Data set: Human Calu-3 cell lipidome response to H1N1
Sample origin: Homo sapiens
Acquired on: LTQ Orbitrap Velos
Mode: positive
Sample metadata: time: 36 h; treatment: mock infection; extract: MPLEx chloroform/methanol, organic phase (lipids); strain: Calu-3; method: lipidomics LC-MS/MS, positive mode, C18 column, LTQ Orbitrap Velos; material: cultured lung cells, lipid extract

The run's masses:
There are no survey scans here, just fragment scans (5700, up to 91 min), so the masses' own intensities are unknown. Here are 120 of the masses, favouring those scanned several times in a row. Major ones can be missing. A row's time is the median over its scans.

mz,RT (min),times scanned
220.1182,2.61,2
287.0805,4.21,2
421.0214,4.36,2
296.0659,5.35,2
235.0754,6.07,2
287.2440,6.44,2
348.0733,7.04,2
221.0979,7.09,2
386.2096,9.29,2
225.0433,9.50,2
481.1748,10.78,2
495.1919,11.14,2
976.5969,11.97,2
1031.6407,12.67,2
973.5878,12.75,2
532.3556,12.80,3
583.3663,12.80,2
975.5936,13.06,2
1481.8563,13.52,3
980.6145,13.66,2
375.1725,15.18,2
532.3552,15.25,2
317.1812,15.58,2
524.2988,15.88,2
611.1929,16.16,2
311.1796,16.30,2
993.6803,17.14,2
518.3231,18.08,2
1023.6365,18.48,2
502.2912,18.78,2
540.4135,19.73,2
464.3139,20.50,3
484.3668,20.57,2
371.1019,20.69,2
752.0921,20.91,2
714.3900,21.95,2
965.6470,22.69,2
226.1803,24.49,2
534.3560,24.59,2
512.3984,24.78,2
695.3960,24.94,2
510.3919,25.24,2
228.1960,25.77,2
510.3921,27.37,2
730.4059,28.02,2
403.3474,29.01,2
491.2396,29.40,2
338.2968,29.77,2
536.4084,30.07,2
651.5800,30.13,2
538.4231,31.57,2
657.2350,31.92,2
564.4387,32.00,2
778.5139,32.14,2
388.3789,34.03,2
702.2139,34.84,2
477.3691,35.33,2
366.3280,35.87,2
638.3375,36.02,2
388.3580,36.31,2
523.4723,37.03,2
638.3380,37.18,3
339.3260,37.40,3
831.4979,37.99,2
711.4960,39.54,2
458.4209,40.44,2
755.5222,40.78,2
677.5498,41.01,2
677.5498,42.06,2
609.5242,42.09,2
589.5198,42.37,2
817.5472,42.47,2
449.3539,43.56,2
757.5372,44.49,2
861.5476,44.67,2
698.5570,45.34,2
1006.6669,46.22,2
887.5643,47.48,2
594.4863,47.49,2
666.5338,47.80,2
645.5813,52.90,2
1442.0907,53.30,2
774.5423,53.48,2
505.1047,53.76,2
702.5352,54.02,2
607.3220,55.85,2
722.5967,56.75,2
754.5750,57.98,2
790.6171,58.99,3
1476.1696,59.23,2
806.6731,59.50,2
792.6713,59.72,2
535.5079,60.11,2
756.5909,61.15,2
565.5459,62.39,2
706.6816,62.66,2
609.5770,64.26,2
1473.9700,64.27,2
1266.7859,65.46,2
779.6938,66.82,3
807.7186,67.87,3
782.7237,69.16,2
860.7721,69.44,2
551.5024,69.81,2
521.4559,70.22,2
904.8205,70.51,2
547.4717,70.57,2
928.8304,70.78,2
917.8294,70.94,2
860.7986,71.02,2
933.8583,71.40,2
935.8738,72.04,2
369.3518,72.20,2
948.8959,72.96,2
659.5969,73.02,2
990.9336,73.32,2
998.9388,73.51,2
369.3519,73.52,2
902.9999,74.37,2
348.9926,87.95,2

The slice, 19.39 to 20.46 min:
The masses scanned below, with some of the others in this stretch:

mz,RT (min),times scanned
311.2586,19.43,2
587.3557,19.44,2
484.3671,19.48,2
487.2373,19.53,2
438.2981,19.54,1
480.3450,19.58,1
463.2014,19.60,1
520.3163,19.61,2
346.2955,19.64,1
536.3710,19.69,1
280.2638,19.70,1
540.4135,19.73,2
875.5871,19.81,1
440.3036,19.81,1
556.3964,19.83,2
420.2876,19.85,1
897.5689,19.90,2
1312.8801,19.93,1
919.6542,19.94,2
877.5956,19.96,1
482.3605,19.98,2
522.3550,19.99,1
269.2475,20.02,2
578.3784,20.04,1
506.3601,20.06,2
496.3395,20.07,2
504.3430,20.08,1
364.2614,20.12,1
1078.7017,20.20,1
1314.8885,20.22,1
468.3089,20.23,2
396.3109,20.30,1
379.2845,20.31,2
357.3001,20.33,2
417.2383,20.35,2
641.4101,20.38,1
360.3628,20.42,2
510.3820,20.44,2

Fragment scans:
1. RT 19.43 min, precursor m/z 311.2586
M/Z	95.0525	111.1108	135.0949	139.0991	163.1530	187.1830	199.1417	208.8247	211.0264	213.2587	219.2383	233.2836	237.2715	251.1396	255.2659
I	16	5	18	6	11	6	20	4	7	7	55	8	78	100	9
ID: Composition C19H35O3+; not identified further. This scan alone may not settle the call.

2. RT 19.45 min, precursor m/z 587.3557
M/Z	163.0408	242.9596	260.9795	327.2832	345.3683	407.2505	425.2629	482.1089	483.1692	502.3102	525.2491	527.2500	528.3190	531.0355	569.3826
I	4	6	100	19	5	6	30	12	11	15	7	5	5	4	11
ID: Best ion formula, uncertain: C32H52NaO8+. This scan alone may not settle the call.

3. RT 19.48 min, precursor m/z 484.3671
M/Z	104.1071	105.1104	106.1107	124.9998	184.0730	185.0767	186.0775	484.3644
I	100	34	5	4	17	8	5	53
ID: Likely the lipid LPC O-16:0 (C24H52NO6P, [M+H]+). The selected precursor is its M+2 isotope peak.

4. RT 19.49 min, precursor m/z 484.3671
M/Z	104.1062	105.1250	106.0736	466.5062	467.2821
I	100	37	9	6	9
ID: Tentatively the lipid LPC O-16:0 (C24H52NO6P, [M+H]+). The selected precursor is its M+2 isotope peak.

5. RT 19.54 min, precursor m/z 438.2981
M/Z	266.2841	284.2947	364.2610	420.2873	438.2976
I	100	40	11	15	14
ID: [M+H]+ of LPE O-16:1, C21H44NO6P; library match, given at the level the spectrum supports. Belongs to ether lysophosphatidylethanolamine.
Peak formulas, by exact mass: m/z 266.2841 C18H36N+; m/z 284.2947 C18H38NO+; m/z 364.2610 C18H39NO4P+ (C3H6O2 lost); m/z 420.2873 C21H43NO5P+ (H2O lost); m/z 438.2976 C21H45NO6P+ (precursor)

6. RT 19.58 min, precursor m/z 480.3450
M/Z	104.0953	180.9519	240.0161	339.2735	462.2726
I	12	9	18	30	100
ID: Composition C24H51NO6P+; not identified further. This scan alone may not settle the call.

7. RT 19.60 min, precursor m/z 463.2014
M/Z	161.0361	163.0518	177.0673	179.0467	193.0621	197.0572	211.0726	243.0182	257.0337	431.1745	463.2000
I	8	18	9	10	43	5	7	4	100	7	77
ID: Tentative formulas, best first: C21H37O7P2+ 0.21.

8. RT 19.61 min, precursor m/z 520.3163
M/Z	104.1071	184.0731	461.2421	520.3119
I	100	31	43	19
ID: Likely the lipid LPC O-16:0 (C24H52NO6P, [M+K]+). Another ion of the same compound would help confirm this.
Peak formulas, by exact mass: m/z 104.1071 C5H14NO+; m/z 461.2421 C21H43KO6P+ (C3H9N lost); m/z 520.3119 C24H52KNO6P+ (precursor)

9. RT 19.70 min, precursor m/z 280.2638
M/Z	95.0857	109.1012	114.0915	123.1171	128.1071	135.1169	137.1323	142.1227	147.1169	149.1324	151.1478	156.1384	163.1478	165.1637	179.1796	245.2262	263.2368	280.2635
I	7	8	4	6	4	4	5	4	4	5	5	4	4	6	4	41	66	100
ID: Composition C18H34NO+; not identified further. Likely class: Fatty Acyls.
Peak formulas, by exact mass: m/z 95.0857 C7H11+; m/z 109.1012 C8H13+; m/z 114.0915 C6H12NO+; m/z 123.1171 C9H15+; m/z 128.1071 C7H14NO+; m/z 135.1169 C10H15+; m/z 137.1323 C10H17+; m/z 142.1227 C8H16NO+; m/z 147.1169 C11H15+; m/z 149.1324 C11H17+; m/z 151.1478 C11H19+; m/z 156.1384 C9H18NO+; m/z 163.1478 C12H19+; m/z 165.1637 C12H21+; m/z 179.1796 C13H23+; m/z 245.2262 C18H29+ (H2O + NH3 lost); m/z 263.2368 C18H31O+ (NH3 lost); m/z 280.2635 C18H34NO+ (precursor)

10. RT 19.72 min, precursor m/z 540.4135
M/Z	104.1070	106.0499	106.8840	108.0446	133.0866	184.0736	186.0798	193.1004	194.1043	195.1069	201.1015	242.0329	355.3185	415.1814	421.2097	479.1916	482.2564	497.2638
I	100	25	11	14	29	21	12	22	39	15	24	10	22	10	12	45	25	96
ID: Low-mass fragments fit 133.0866 C6H13O3+, 108.0446 C6H6NO+, 106.0499 C3H8NO3+, 104.1070 C5H14NO+.

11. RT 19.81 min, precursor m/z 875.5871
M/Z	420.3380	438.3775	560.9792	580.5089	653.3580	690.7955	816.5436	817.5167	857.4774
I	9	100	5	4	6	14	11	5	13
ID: Composition C42H89N2O12P2+; not identified further. Another ion of the same compound would help confirm this.

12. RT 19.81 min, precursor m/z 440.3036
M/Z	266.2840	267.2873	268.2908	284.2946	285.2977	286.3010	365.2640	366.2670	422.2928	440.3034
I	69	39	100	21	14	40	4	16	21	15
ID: Best ion formula, uncertain: C21H45NO6P+. The selected precursor is its M+2 isotope peak.

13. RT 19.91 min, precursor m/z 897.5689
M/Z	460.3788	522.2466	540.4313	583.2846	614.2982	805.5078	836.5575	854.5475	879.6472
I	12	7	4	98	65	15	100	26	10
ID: Tentatively the lipid LPE O-16:1 (C21H44NO6P, [2M+Na]+). Another ion of the same compound would help confirm this.
Peak formulas, by exact mass: m/z 540.4313 C28H64NO4P2+; m/z 836.5575 C41H85NNaO10P2+ (CH3NO2 lost)

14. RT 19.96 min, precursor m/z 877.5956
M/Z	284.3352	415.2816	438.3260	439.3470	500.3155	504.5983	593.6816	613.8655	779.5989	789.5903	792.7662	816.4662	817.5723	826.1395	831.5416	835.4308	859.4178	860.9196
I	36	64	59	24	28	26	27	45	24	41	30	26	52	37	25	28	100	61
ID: Best ion formula, uncertain: C48H87NaO10P+. Another ion of the same compound would help confirm this.

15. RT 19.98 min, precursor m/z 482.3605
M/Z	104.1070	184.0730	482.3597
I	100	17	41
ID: Likely the lipid LPC O-16:0 (C24H52NO6P, [M+H]+).
Peak formulas, by exact mass: m/z 104.1070 C5H14NO+; m/z 184.0730 C5H15NO4P+; m/z 482.3597 C24H53NO6P+ (precursor)

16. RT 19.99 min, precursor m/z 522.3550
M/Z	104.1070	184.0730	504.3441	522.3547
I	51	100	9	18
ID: [M+H]+ of LPC 18:1, C26H52NO7P (rule-based lipid annotation).
Peak formulas, by exact mass: m/z 104.1070 C5H14NO+; m/z 184.0730 C5H15NO4P+; m/z 504.3441 C26H51NO6P+ (H2O lost); m/z 522.3547 C26H53NO7P+ (precursor)

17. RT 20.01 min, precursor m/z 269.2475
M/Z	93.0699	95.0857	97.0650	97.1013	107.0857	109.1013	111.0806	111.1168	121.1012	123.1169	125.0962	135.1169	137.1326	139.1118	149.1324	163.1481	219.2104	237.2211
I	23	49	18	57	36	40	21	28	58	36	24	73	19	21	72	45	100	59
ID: Composition C17H33O2+; not identified further. Likely class: Fatty Acyls.
Ranked candidates for C17H34O3 [M+H-H2O]+: 7% methyl 7-hydroxyhexadecanoate, CCCCCCCCCC(O)CCCCCC(=O)OC; 7% methyl 10-hydroxyhexadecanoate, CCCCCCC(O)CCCCCCCCC(=O)OC; 6% methyl 8-hydroxyhexadecanoate, CCCCCCCCC(O)CCCCCCC(=O)OC; 5% methyl 6-hydroxyhexadecanoate, CCCCCCCCCCC(O)CCCCC(=O)OC; 3% methyl 9-hydroxyhexadecanoate, CCCCCCCC(O)CCCCCCCC(=O)OC; 72% other
Peak formulas, by exact mass: m/z 93.0699 C7H9+; m/z 95.0857 C7H11+; m/z 97.0650 C6H9O+; m/z 97.1013 C7H13+; m/z 107.0857 C8H11+; m/z 109.1013 C8H13+; m/z 111.0806 C7H11O+; m/z 111.1168 C8H15+; m/z 121.1012 C9H13+; m/z 123.1169 C9H15+; m/z 125.0962 C8H13O+; m/z 135.1169 C10H15+; m/z 137.1326 C10H17+; m/z 139.1118 C9H15O+; m/z 219.2104 C16H27+; m/z 237.2211 C16H29O+ (CH4O lost)

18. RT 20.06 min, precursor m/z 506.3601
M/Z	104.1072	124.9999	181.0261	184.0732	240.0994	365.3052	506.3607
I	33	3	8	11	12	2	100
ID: Ion C26H53NO6P+, likely [M+H]+ of C26H52NO6P; structure open. Likely class: Glycerophospholipids.
Peak formulas, by exact mass: m/z 104.1072 C5H14NO+; m/z 124.9999 C2H6O4P+; m/z 181.0261 C5H10O5P+; m/z 184.0732 C5H15NO4P+; m/z 240.0994 C8H19NO5P+; m/z 365.3052 C23H41O3+; m/z 506.3607 C26H53NO6P+ (precursor)

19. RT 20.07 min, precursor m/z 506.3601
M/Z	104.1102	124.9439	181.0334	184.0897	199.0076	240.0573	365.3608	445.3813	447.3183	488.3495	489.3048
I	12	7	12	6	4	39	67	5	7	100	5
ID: Ion C26H53NO6P+, likely [M+H]+ of C26H52NO6P; structure open.

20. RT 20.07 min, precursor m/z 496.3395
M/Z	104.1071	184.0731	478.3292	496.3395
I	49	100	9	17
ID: [M+H]+ of LPC 16:0, C24H50NO7P (rule-based lipid annotation).
Peak formulas, by exact mass: m/z 104.1071 C5H14NO+; m/z 184.0731 C5H15NO4P+; m/z 478.3292 C24H49NO6P+ (H2O lost); m/z 496.3395 C24H51NO7P+ (precursor)

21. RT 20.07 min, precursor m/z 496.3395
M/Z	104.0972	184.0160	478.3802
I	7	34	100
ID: Best ion formula, uncertain: C24H51NO7P+. Much of the strong signal is not assigned to this ion.

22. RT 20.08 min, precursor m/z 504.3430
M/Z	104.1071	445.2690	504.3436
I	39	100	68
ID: Ion C24H52NNaO6P+, likely [M+Na]+ of C24H52NO6P; structure open. Likely class: Glycerophospholipids.
Peak formulas, by exact mass: m/z 104.1071 C5H14NO+; m/z 445.2690 C21H43NaO6P+ (C3H9N lost); m/z 504.3436 C24H52NNaO6P+ (precursor)

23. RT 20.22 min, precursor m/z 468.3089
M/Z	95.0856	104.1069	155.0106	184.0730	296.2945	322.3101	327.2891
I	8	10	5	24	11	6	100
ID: Composition C22H47NO7P+; not identified further. Likely class: Glycerophospholipids.
Peak formulas, by exact mass: m/z 95.0856 C7H11+; m/z 104.1069 C5H14NO+; m/z 155.0106 C3H8O5P+; m/z 184.0730 C5H15NO4P+; m/z 296.2945 C19H38NO+; m/z 322.3101 C21H40NO+; m/z 327.2891 C20H39O3+

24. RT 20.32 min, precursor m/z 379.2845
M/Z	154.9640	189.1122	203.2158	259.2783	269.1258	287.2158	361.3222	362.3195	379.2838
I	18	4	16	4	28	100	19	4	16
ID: Composition C23H39O4+; not identified further. This scan alone may not settle the call. Much of the strong signal is not assigned to this ion.

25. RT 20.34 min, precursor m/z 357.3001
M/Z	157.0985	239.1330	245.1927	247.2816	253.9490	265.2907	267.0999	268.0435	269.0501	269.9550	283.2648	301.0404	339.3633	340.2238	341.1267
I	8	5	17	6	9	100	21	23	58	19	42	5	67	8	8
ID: Best ion formula, uncertain: C21H41O4+. This scan alone may not settle the call.

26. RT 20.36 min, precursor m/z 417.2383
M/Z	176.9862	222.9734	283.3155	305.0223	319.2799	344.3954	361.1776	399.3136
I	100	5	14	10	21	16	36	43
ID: Composition C19H39NaO6P+; not identified further. This scan alone may not settle the call.

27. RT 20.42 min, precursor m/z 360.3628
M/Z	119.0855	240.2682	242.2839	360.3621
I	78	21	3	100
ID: Composition C25H46N+; not identified further. Likely class: Benzene and substituted derivatives.
Peak formulas, by exact mass: m/z 119.0855 C9H11+; m/z 240.2682 C16H34N+; m/z 242.2839 C16H36N+; m/z 360.3621 C25H46N+ (precursor)

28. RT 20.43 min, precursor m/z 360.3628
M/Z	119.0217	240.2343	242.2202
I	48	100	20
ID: Composition C25H46N+; not identified further. This scan alone may not settle the call.

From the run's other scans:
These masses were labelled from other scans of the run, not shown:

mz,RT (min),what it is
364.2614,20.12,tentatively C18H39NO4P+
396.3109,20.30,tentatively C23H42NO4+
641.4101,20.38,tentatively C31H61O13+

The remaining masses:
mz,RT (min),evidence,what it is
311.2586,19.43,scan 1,probably C19H35O3+
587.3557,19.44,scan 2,tentatively C32H52NaO8+
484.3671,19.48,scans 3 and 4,perhaps an isotope peak of C24H53NO6P+
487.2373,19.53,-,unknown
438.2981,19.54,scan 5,"putatively LPE O-16:1, C21H44NO6P [M+H]+"
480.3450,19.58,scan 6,probably C24H51NO6P+
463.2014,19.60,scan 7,unknown
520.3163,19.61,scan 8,"likely LPC O-16:0, C24H52NO6P [M+K]+"
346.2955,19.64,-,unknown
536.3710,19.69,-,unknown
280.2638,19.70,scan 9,C18H34NO+
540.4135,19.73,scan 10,unknown
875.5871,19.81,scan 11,probably C42H89N2O12P2+
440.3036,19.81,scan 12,perhaps an isotope peak of C21H45NO6P+
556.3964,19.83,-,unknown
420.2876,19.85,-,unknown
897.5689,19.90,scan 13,"tentatively LPE O-16:1, C21H44NO6P [2M+Na]+"
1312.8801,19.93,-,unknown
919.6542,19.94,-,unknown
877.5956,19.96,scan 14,tentatively C48H87NaO10P+
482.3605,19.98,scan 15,"likely LPC O-16:0, C24H52NO6P [M+H]+"
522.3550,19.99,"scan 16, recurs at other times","LPC 18:1, C26H52NO7P [M+H]+ (perhaps background, or a peak's tail)"
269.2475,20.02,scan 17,C17H33O2+
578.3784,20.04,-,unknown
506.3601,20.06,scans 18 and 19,probably C26H52NO6P [M+H]+
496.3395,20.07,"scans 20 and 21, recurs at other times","LPC 16:0, C24H50NO7P [M+H]+ (perhaps background, or a peak's tail)"
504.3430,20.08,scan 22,probably C24H52NO6P [M+Na]+
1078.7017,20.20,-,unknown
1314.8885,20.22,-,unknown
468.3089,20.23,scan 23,C22H47NO7P+
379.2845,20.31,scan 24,probably C23H39O4+ (the spectrum may be mixed)
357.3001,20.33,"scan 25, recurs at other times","tentatively C21H41O4+ (perhaps background, or a peak's tail)"
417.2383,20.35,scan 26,probably C19H39NaO6P+
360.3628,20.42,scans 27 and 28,C25H46N+
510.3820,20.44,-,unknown